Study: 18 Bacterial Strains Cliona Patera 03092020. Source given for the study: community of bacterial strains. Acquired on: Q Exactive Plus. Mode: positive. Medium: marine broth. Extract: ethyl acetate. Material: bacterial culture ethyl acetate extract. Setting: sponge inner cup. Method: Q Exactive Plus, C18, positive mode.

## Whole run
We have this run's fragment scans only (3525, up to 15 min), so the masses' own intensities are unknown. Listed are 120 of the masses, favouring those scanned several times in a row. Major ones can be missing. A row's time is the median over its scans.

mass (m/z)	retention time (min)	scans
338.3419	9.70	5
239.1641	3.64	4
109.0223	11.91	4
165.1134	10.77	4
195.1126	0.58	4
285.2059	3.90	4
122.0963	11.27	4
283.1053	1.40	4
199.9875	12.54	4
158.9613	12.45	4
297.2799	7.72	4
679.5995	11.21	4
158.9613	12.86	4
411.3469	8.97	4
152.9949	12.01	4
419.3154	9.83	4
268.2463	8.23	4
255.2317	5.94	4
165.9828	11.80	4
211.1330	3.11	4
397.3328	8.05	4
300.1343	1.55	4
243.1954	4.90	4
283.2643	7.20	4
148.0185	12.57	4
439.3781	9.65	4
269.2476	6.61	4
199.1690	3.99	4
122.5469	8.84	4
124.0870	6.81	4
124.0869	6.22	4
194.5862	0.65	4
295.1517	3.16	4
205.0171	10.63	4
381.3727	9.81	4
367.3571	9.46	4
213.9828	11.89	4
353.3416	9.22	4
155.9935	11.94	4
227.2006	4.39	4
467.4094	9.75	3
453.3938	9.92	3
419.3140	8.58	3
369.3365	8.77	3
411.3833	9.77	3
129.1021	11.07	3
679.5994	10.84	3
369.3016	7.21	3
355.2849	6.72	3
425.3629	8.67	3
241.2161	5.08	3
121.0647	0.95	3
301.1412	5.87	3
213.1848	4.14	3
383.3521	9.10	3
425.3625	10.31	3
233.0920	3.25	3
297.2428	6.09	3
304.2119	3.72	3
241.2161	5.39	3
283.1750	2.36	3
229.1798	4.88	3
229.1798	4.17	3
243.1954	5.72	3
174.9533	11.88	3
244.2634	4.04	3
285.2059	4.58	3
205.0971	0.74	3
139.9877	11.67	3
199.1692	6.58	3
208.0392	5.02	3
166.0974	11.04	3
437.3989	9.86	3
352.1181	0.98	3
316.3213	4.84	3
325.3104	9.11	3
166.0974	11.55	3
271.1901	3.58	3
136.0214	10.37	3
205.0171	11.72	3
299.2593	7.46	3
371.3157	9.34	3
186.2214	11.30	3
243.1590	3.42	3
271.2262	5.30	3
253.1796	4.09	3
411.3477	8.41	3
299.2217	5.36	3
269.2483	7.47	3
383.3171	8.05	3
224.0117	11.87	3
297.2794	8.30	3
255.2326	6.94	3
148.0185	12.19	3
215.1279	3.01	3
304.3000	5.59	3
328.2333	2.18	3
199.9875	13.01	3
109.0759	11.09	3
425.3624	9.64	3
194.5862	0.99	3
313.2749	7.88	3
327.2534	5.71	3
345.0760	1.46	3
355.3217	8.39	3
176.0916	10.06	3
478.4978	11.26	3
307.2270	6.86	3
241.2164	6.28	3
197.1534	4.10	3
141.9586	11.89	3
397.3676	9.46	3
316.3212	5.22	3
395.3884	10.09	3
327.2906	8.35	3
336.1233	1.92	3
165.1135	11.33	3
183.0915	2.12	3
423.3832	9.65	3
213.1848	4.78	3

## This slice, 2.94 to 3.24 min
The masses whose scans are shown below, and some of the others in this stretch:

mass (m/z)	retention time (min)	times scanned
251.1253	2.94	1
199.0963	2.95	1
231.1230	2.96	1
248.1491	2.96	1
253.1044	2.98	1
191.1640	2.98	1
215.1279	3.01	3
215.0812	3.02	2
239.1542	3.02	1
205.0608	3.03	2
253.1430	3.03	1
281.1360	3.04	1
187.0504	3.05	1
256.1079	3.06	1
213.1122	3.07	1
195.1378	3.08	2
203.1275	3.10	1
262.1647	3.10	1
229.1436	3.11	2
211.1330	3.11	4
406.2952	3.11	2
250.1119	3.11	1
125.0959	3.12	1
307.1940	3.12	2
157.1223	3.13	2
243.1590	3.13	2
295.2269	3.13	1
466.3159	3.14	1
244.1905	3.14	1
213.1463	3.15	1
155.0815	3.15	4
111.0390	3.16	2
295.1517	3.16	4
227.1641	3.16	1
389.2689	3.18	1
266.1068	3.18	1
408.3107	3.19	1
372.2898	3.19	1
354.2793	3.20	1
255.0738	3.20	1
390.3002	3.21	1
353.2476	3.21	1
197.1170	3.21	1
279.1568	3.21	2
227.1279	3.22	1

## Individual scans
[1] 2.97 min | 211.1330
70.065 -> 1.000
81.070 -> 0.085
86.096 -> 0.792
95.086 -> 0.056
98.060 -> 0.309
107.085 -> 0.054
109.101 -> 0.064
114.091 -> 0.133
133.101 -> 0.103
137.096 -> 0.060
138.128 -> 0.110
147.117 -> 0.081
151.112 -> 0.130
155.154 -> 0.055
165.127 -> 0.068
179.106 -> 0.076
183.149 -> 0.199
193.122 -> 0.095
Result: Mass differences fit C2H4O2 to 151.112. Fragments with one fitting formula: 151.112 C10H15O+, 147.117 C11H15+, 138.128 C9H16N+, 133.101 C10H13+, 109.101 C8H13+, 107.085 C8H11+, 95.086 C7H11+, 86.096 C5H12N+, 81.070 C6H9+. Commonly read as 86.096 (leucine or isoleucine immonium), though other structures fit.

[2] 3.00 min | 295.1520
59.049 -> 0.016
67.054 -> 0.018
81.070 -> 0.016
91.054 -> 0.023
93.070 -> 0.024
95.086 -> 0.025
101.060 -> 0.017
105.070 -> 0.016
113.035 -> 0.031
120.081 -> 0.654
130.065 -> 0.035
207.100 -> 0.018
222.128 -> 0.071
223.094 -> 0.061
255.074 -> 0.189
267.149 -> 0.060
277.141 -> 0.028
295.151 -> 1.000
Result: Fragments with one fitting formula: 130.065 C9H8N+, 120.081 C8H10N+. Commonly read as 120.081 (phenylalanine immonium), though other structures fit.

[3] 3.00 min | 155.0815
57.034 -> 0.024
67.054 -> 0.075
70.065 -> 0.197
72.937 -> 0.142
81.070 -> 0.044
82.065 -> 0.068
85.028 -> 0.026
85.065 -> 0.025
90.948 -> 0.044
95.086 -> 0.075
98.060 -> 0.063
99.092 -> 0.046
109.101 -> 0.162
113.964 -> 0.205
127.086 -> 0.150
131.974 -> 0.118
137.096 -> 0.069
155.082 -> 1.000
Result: Composition C7H11N2O2+; not identified further.

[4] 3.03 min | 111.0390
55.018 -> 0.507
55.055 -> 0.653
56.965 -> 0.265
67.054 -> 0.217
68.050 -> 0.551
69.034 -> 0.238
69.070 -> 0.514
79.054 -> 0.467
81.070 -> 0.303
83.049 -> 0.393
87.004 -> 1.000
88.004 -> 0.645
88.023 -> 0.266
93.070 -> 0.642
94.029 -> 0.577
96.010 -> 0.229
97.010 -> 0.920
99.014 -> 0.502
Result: Unassigned.

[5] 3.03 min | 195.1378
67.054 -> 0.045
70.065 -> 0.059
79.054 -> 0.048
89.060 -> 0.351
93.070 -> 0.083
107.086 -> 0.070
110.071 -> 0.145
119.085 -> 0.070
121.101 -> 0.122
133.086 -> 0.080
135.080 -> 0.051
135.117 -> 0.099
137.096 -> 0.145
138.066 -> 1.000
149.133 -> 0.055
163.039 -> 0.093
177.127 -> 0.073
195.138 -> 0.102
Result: Likely formula C12H18O2 ([M+H]+, ion C12H19O2+).

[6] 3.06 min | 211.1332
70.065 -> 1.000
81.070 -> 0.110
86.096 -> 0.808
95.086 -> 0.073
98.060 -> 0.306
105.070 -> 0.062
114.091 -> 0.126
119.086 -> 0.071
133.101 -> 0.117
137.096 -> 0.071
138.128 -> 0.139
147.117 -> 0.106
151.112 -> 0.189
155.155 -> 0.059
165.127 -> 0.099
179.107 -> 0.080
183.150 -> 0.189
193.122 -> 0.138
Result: Mass differences fit H2O to 193.122, C2H4O2 to 151.112, CH2O2 + H2O to 147.117. Fragments with one fitting formula: 165.127 C11H17O+, 151.112 C10H15O+, 147.117 C11H15+, 138.128 C9H16N+, 137.096 C9H13O+, 133.101 C10H13+, 119.086 C9H11+, 105.070 C8H9+, 95.086 C7H11+, 86.096 C5H12N+, 81.070 C6H9+. Commonly read as 86.096 (leucine or isoleucine immonium), though other structures fit.

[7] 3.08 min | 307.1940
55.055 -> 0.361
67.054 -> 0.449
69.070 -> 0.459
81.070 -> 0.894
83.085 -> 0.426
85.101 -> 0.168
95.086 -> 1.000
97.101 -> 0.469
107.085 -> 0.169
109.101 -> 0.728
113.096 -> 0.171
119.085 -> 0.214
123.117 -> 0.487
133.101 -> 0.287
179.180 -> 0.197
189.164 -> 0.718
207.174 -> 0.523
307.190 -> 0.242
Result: Candidate ion formulas, none certain: C15H31O4S+ 0.60. The first would be C15H30O4S as [M+H]+. Assuming C15H31O4S+: peaks explained: 207.174 C14H23O+, 189.164 C14H21+, 179.180 C13H23+, 133.101 C10H13+, 123.117 C9H15+, 119.085 C9H11+, 113.096 C7H13O+, 109.101 C8H13+, 107.085 C8H11+, 97.101 C7H13+, 95.086 C7H11+, 85.101 C6H13+, 83.085 C6H11+, 81.070 C6H9+, 69.070 C5H9+, 67.054 C5H7+, 55.055 C4H7+.

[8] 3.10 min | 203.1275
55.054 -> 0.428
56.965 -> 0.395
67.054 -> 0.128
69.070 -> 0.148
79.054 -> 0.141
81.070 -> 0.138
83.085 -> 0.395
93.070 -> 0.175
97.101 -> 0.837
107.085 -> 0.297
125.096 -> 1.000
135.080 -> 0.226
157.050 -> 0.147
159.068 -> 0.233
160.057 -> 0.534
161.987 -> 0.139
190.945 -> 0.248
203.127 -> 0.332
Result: Tentatively COC(=O)CCCCCCCC(=O)O (C10H18O4, [M+H]+). (p = 0.60).
Annotated peaks: m/z 203.127 C10H19O4+ precursor; m/z 135.080 C9H11O+; m/z 125.096 C8H13O+ (C2H6O3 lost); m/z 107.085 C8H11+; m/z 97.101 C7H13+ (C3H6O4 lost); m/z 93.070 C7H9+; m/z 83.085 C6H11+ (C4H8O4 lost); m/z 81.070 C6H9+ (C4H10O4 lost); m/z 79.054 C6H7+; m/z 69.070 C5H9+ (C5H10O4 lost); m/z 67.054 C5H7+ (C5H12O4 lost); m/z 55.054 C4H7+ (C6H12O4 lost)
Chance of each structure for C10H18O4 [M+H]+: COC(=O)CCCCCCCC(=O)O 60%; Sebacic acid, O=C(O)CCCCCCCCC(=O)O 9%; something else 31%

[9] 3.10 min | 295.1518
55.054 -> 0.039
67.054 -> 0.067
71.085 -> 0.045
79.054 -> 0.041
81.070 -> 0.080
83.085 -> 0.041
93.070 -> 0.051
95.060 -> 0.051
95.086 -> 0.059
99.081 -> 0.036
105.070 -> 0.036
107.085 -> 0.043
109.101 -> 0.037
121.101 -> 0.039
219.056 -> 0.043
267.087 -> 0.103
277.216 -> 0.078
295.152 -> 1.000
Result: Fragments with one fitting formula: 109.101 C8H13+, 107.085 C8H11+, 105.070 C8H9+, 99.081 C6H11O+, 95.086 C7H11+, 95.060 C5H7N2+, 93.070 C7H9+, 83.085 C6H11+, 81.070 C6H9+, 79.054 C6H7+, 71.085 C5H11+, 67.054 C5H7+, 55.054 C4H7+.

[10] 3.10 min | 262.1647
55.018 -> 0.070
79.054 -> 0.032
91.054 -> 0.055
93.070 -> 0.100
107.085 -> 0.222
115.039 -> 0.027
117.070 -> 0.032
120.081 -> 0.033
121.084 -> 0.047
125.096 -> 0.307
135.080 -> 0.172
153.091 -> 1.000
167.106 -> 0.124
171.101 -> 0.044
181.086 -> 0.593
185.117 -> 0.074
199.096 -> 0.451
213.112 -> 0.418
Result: Likely formula C12H20O5 ([M+NH4]+, ion C12H24NO5+). (p = 0.99).
Annotated peaks: m/z 213.112 C11H17O4+; m/z 199.096 C10H15O4+; m/z 185.117 C10H17O3+ (C2H7NO2 lost); m/z 181.086 C10H13O3+; m/z 171.101 C9H15O3+ (C3H9NO2 lost); m/z 167.106 C10H15O2+; m/z 153.091 C9H13O2+; m/z 135.080 C9H11O+; m/z 125.096 C8H13O+ (C4H11NO4 lost); m/z 107.085 C8H11+; m/z 93.070 C7H9+; m/z 91.054 C7H7+; m/z 55.018 C3H3O+
Chance of each structure for C12H20O5 [M+NH4]+: dimethyl 4-oxodecanedioate, COC(=O)CCCCCC(=O)CCC(=O)OC 42%; dimethyl 5-oxodecanedioate, COC(=O)CCCCC(=O)CCCC(=O)OC 4%; something else 54%

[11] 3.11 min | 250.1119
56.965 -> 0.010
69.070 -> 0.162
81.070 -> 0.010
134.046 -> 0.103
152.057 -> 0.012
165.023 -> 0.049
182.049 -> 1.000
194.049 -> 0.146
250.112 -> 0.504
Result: Tentatively N-(3-methylbut-2-enyl)-2-methylsulfanyl-7H-purin-6-amine, CSc1nc(NCC=C(C)C)c2[nH]cnc2n1 (C11H15N5S, [M+H]+). (p = 0.62).
Annotated peaks: m/z 250.112 C11H16N5S+ precursor; m/z 194.049 C7H8N5S+ (C4H8 lost); m/z 182.049 C6H8N5S+ (C5H8 lost); m/z 165.023 C6H5N4S+ (C5H11N lost); m/z 134.046 C5H4N5+ (C6H12S lost); m/z 69.070 C5H9+ (C6H7N5S lost)
Chance of each structure for C11H15N5S [M+H]+: N-(3-methylbut-2-enyl)-2-methylsulfanyl-7H-purin-6-amine, CSc1nc(NCC=C(C)C)c2[nH]cnc2n1 62%; something else 38%

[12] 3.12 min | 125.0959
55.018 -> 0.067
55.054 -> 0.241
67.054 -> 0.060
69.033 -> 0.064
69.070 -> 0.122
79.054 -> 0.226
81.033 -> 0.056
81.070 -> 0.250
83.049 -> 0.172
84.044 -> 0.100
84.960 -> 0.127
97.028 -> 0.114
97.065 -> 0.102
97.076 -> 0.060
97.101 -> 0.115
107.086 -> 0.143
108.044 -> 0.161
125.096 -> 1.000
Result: Mass differences fit H2O to 107.086, CO to 97.101, C3H6 to 83.049, C2H6O to 79.054. Fragments with one fitting formula: 107.086 C8H11+, 97.101 C7H13+, 97.076 C5H9N2+, 97.065 C6H9O+, 83.049 C5H7O+, 81.070 C6H9+, 79.054 C6H7+, 69.070 C5H9+, 69.033 C4H5O+, 67.054 C5H7+, 55.054 C4H7+, 55.018 C3H3O+.

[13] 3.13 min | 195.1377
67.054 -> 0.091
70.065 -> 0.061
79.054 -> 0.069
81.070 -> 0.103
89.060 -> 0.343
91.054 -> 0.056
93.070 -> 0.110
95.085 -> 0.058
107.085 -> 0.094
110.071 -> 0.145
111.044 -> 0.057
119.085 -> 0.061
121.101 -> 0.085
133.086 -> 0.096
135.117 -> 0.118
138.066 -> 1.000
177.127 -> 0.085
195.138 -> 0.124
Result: Likely formula C12H18O2 ([M+H]+, ion C12H19O2+).

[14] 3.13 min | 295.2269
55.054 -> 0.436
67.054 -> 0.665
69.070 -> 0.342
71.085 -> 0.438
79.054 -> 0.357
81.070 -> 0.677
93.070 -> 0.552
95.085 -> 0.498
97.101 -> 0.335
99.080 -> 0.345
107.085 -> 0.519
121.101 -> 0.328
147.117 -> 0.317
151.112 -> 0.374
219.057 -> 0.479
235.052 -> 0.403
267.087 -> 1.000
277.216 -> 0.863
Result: Mass differences fit H2O to 277.216. Fragments with one fitting formula: 147.117 C11H15+, 107.085 C8H11+, 99.080 C6H11O+, 97.101 C7H13+, 95.085 C7H11+, 93.070 C7H9+, 81.070 C6H9+, 79.054 C6H7+, 71.085 C5H11+, 69.070 C5H9+, 67.054 C5H7+, 55.054 C4H7+.

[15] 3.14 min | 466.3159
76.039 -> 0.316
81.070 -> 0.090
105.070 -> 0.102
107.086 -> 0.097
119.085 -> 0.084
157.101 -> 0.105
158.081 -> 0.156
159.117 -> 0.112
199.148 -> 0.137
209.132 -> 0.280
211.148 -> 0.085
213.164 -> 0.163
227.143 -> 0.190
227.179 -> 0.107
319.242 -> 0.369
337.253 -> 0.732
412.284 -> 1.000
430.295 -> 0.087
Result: Putatively glycocholic acid (C26H43NO6, [M+H]+): CC(CCC(O)=NCC(=O)O)C1CCC2C3C(O)CC4CC(O)CCC4(C)C3CC(O)C12C. Class: Steroids and steroid derivatives.
Annotated peaks: m/z 430.295 C26H40NO4+ (2 H2O lost); m/z 412.284 C26H38NO3+ (3 H2O lost); m/z 337.253 C24H33O+; m/z 319.242 C24H31+; m/z 227.179 C17H23+; m/z 227.143 C16H19O+; m/z 213.164 C16H21+; m/z 211.148 C16H19+; m/z 209.132 C16H17+; m/z 199.148 C15H19+; m/z 159.117 C12H15+; m/z 158.081 C7H12NO3+ (*C(C)CCC(O)=NCC(=O)O); m/z 157.101 C12H13+; m/z 119.085 C9H11+; m/z 107.086 C8H11+; m/z 105.070 C8H9+; m/z 81.070 C6H9+; m/z 76.039 C2H6NO2+

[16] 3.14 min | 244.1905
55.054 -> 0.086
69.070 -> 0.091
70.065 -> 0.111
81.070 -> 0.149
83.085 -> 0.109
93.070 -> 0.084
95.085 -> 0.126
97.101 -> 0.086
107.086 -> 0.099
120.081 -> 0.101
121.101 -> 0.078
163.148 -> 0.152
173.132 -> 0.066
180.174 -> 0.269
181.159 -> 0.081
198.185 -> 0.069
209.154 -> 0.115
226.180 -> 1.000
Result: Composition C13H26NO3+; not identified further. (p = 1.00). Class: Fatty Acyls.
Annotated peaks: m/z 226.180 C13H24NO2+ (H2O lost); m/z 209.154 C13H21O2+ (H2O + NH3 lost); m/z 198.185 C12H24NO+ (CH2O2 lost); m/z 181.159 C12H21O+ (CH5NO2 lost); m/z 180.174 C12H22N+ (CH2O2 + H2O lost); m/z 173.132 C13H17+; m/z 163.148 C12H19+; m/z 120.081 C8H10N+; m/z 107.086 C8H11+; m/z 97.101 C7H13+ (C6H13NO3 lost); m/z 95.085 C7H11+ (C6H15NO3 lost); m/z 93.070 C7H9+; m/z 83.085 C6H11+ (C7H15NO3 lost); m/z 81.070 C6H9+ (C7H17NO3 lost); m/z 70.065 C4H8N+ (C9H18O3 lost); m/z 69.070 C5H9+ (C8H17NO3 lost); m/z 55.054 C4H7+ (C9H19NO3 lost)

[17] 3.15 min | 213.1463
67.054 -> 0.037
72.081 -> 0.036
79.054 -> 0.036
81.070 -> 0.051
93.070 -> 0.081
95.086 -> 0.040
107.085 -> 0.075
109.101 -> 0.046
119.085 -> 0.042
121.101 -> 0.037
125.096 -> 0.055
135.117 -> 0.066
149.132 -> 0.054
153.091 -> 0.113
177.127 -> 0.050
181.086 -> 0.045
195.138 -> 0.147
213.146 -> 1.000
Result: No confident match or formula.

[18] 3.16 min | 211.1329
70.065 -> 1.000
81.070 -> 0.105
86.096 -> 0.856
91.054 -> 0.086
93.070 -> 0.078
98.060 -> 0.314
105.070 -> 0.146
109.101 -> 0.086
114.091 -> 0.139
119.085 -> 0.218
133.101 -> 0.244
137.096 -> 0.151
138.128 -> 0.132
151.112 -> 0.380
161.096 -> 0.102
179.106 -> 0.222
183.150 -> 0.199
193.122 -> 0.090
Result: Mass differences fit CH4O to 179.106, C2H4O2 to 151.112. Fragments with one fitting formula: 151.112 C10H15O+, 138.128 C9H16N+, 133.101 C10H13+, 119.085 C9H11+, 109.101 C8H13+, 105.070 C8H9+, 93.070 C7H9+, 91.054 C7H7+, 86.096 C5H12N+, 81.070 C6H9+. Commonly read as 86.096 (leucine or isoleucine immonium), though other structures fit.

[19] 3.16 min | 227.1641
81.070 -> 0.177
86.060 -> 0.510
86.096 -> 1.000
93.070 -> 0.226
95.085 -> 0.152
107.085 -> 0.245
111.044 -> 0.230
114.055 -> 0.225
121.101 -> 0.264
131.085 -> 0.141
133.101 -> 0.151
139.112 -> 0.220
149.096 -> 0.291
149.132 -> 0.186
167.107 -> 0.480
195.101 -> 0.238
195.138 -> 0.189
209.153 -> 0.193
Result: Mass differences fit H2O to 209.153, CH4O to 195.138. Fragments with one fitting formula: 149.132 C11H17+, 107.085 C8H11+, 95.085 C7H11+, 93.070 C7H9+, 81.070 C6H9+.

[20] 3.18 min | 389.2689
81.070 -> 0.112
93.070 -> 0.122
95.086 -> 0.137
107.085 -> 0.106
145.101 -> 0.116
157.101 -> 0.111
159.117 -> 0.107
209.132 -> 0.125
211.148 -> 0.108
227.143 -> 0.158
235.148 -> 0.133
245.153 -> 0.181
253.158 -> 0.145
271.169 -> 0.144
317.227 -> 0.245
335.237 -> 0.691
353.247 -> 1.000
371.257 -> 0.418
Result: Composition C24H37O4+; not identified further. (p = 1.00). Class: Steroids and steroid derivatives.
Annotated peaks: m/z 371.257 C24H35O3+ (H2O lost); m/z 353.247 C24H33O2+ (2 H2O lost); m/z 335.237 C24H31O+ (3 H2O lost); m/z 317.227 C24H29+; m/z 271.169 C18H23O2+ (C6H14O2 lost); m/z 245.153 C16H21O2+ (C8H16O2 lost); m/z 227.143 C16H19O+ (C8H18O3 lost); m/z 211.148 C16H19+ (C8H18O4 lost); m/z 209.132 C16H17+; m/z 159.117 C12H15+; m/z 157.101 C12H13+; m/z 145.101 C11H13+; m/z 107.085 C8H11+; m/z 95.086 C7H11+; m/z 93.070 C7H9+; m/z 81.070 C6H9+

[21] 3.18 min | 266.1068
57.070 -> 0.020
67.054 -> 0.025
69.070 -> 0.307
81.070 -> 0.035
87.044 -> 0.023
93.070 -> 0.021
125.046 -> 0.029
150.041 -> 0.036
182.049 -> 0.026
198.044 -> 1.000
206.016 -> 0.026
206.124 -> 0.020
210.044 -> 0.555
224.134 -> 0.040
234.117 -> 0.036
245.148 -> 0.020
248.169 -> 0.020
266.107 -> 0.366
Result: Likely formula C11H15N5OS ([M+H]+, ion C11H16N5OS+). (p = 0.95). Class: Imidazopyrimidines.
Annotated peaks: m/z 266.107 C11H16N5OS+ precursor; m/z 210.044 C7H8N5OS+ (C4H8 lost); m/z 198.044 C6H8N5OS+ (C5H8 lost); m/z 69.070 C5H9+ (C6H7N5OS lost)
Chance of each structure for C11H15N5OS [M+H]+: CSc1nc(NCC=C(C)C)c2[nH]c(=O)[nH]c2n1 (in silico) 14%; something else 86%

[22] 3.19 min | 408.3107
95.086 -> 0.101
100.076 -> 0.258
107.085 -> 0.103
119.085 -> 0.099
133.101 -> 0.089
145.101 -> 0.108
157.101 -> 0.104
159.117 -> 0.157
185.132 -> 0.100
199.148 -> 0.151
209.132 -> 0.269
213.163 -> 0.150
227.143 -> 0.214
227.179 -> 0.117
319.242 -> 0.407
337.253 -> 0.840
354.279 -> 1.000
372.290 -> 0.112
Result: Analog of glycocholic acid (CC(CCC(O)=NCC(=O)O)C1CCC2C3C(O)CC4CC(O)CCC4(C)C3CC(O)C12C); mass difference -58.0055, -C2H2O2. Ion C24H42NO4+, neutral C24H41NO4. The scaffold is a hypothesis.
Annotated peaks: m/z 372.290 C24H38NO2+ (2 H2O lost); m/z 354.279 C24H36NO+ (3 H2O lost); m/z 337.253 C24H33O+; m/z 319.242 C24H31+; m/z 213.163 C16H21+; m/z 209.132 C16H17+; m/z 199.148 C15H19+; m/z 185.132 C14H17+; m/z 159.117 C12H15+; m/z 157.101 C12H13+; m/z 145.101 C11H13+; m/z 133.101 C10H13+; m/z 119.085 C9H11+; m/z 107.085 C8H11+; m/z 100.076 C5H10NO+

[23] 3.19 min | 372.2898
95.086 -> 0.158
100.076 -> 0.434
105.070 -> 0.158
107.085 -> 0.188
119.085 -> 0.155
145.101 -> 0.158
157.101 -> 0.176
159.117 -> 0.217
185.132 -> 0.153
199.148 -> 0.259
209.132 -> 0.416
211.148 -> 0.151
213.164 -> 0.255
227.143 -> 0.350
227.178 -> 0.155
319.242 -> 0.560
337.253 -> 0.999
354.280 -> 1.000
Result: Tentatively CC(CCC(N)=O)C1CCC2C3C(O)CC4CC(O)CCC4(C)C3CC(O)C12C or a related isomer (C24H41NO4, [M+H-2H2O]+). (p = 0.52). Class: Steroids and steroid derivatives.
Annotated peaks: m/z 354.280 C24H36NO+ (H2O lost); m/z 337.253 C24H33O+ (H2O + NH3 lost); m/z 319.242 C24H31+ (2 H2O + NH3 lost); m/z 227.178 C17H23+ (C7H15NO2 lost); m/z 227.143 C16H19O+ (C8H19NO lost); m/z 213.164 C16H21+ (C8H17NO2 lost); m/z 211.148 C16H19+ (C8H19NO2 lost); m/z 199.148 C15H19+ (C9H19NO2 lost); m/z 185.132 C14H17+ (C10H21NO2 lost); m/z 159.117 C12H15+; m/z 157.101 C12H13+; m/z 145.101 C11H13+; m/z 119.085 C9H11+; m/z 107.085 C8H11+; m/z 105.070 C8H9+; m/z 100.076 C5H10NO+; m/z 95.086 C7H11+
Chance of each structure for C24H41NO4 [M+H-2H2O]+: CC(CCC(N)=O)C1CCC2C3C(O)CC4CC(O)CCC4(C)C3CC(O)C12C 38%; something else 62%

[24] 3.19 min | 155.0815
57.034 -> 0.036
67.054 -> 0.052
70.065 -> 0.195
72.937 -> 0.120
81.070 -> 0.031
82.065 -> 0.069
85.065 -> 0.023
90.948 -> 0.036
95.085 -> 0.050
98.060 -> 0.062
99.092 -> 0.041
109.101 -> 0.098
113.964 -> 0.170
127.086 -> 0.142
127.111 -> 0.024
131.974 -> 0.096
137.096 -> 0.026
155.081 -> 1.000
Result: Likely Cyclo-prolylglycine, O=C1NCC(=O)N2CCCC12 or a close isomer (C7H10N2O2, [M+H]+). (p = 0.72). Class: Carboxylic acids and derivatives.
Annotated peaks: m/z 155.081 C7H11N2O2+ precursor; m/z 127.086 C6H11N2O+ (CO lost); m/z 99.092 C5H11N2+ (C2O2 lost); m/z 98.060 C5H8NO+ (C2H3NO lost); m/z 85.065 C5H9O+ (C2H2N2O lost); m/z 82.065 C5H8N+ (C2H3NO2 lost); m/z 81.070 C6H9+ (CH2N2O2 lost); m/z 70.065 C4H8N+ (C3H3NO2 lost); m/z 67.054 C5H7+ (C2H4N2O2 lost); m/z 57.034 C3H5O+ (C4H6N2O lost)

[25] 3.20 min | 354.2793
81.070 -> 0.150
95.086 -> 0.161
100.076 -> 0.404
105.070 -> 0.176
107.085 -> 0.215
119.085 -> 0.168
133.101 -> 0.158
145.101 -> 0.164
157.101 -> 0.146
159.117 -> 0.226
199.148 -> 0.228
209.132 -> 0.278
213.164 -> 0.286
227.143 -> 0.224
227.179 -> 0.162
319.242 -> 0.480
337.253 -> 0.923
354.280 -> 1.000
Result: Composition C24H36NO+; not identified further. (p = 0.92). Class: Steroids and steroid derivatives.
Annotated peaks: m/z 354.280 C24H36NO+ precursor; m/z 337.253 C24H33O+ (NH3 lost); m/z 319.242 C24H31+ (H2O + NH3 lost); m/z 227.179 C17H23+ (C7H13NO lost); m/z 227.143 C16H19O+ (C8H17N lost); m/z 213.164 C16H21+ (C8H15NO lost); m/z 209.132 C16H17+ (C8H19NO lost); m/z 199.148 C15H19+ (C9H17NO lost); m/z 159.117 C12H15+ (C12H21NO lost); m/z 157.101 C12H13+ (C12H23NO lost); m/z 145.101 C11H13+; m/z 133.101 C10H13+; m/z 119.085 C9H11+; m/z 107.085 C8H11+; m/z 105.070 C8H9+; m/z 100.076 C5H10NO+; m/z 95.086 C7H11+; m/z 81.070 C6H9+

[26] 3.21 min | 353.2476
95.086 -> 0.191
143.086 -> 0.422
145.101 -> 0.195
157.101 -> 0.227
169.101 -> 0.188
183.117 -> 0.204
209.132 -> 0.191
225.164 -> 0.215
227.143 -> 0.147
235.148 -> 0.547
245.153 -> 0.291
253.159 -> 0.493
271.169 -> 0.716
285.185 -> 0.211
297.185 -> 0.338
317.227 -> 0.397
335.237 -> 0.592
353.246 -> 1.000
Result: Composition C24H33O2+; not identified further. (p = 0.99). Class: Steroids and steroid derivatives.
Annotated peaks: m/z 353.246 C24H33O2+ precursor; m/z 335.237 C24H31O+ (H2O lost); m/z 317.227 C24H29+ (2 H2O lost); m/z 297.185 C20H25O2+ (C4H8 lost); m/z 285.185 C19H25O2+ (C5H8 lost); m/z 271.169 C18H23O2+ (C6H10 lost); m/z 253.159 C18H21O+ (C6H12O lost); m/z 245.153 C16H21O2+ (C8H12 lost); m/z 235.148 C18H19+ (C6H14O2 lost); m/z 227.143 C16H19O+ (C8H14O lost); m/z 225.164 C17H21+ (C7H12O2 lost); m/z 209.132 C16H17+ (C8H16O2 lost); m/z 183.117 C14H15+ (C10H18O2 lost); m/z 169.101 C13H13+ (C11H20O2 lost); m/z 157.101 C12H13+ (C12H20O2 lost); m/z 145.101 C11H13+; m/z 143.086 C11H11+; m/z 95.086 C7H11+

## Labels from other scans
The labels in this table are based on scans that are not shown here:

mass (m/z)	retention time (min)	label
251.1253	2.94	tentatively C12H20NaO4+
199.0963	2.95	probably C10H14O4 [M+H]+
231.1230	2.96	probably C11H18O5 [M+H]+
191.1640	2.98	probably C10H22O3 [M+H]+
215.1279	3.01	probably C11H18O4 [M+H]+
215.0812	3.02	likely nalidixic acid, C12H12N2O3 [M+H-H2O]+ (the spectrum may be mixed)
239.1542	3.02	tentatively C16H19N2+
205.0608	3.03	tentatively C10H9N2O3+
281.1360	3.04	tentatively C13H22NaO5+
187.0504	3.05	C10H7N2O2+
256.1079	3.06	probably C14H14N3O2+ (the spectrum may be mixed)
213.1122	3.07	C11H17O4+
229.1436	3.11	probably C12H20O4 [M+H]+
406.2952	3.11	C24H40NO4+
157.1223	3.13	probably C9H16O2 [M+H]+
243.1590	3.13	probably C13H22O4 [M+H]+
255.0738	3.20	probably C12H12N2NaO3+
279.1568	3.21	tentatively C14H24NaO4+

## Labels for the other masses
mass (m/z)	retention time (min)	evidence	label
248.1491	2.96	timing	probably [M+NH4]+ of the molecule that gives 231.1230 (C11H18O5)
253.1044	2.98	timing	probably [M+Na]+ of the molecule that gives 231.1230 (C11H18O5)
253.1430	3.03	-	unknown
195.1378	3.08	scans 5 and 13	probably C12H18O2 [M+H]+
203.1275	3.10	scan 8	tentatively COC(=O)CCCCCCCC(=O)O, C10H18O4 [M+H]+
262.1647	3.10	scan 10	probably C12H20O5 [M+NH4]+
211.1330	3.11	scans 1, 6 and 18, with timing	probably [M+H-H2O]+ of the molecule that gives 229.1436 (C12H20O4)
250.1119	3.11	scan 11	tentatively N-(3-methylbut-2-enyl)-2-methylsulfanyl-7H-purin-6-amine, C11H15N5S [M+H]+
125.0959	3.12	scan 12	unknown
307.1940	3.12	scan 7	unknown
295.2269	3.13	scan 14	unknown
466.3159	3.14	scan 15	putatively glycocholic acid, C26H43NO6 [M+H]+
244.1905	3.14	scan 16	C13H26NO3+
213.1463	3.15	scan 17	unknown
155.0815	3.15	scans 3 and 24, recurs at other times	likely Cyclo-prolylglycine or an isomer, C7H10N2O2 [M+H]+ (perhaps background, or a peak's tail)
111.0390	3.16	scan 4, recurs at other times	unknown (perhaps background, or a peak's tail)
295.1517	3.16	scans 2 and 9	unknown
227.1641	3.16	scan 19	unknown
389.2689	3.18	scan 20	C24H37O4+
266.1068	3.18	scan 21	probably C11H15N5OS [M+H]+
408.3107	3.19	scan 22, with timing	probably [M+H]+ of the molecule that gives 372.2898 (C24H41NO4)
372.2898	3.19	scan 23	tentatively CC(CCC(N)=O)C1CCC2C3C(O)CC4CC(O)CCC4(C)C3CC(O)C12C or an isomer, C24H41NO4 [M+H-2H2O]+
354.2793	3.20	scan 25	C24H36NO+
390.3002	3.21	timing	probably [M+H-H2O]+ of the molecule that gives 372.2898 (C24H41NO4)
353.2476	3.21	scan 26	C24H33O2+
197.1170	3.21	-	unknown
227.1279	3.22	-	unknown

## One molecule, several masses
- At 2.96 min, 3 masses probably come from one molecule, C11H18O5: 231.1230 [M+H]+, 253.1044 [M+Na]+ and 248.1491 [M+NH4]+.
- At 3.11 min, 2 masses probably come from one molecule, C12H20O4: 229.1436 [M+H]+ and 211.1330 [M+H-H2O]+.
- At 3.19 min, 3 masses probably come from one molecule, tentatively CC(CCC(N)=O)C1CCC2C3C(O)CC4CC(O)CCC4(C)C3CC(O)C12C or an isomer (C24H41NO4): 372.2898 [M+H-2H2O]+, 408.3107 [M+H]+ and 390.3002 [M+H-H2O]+.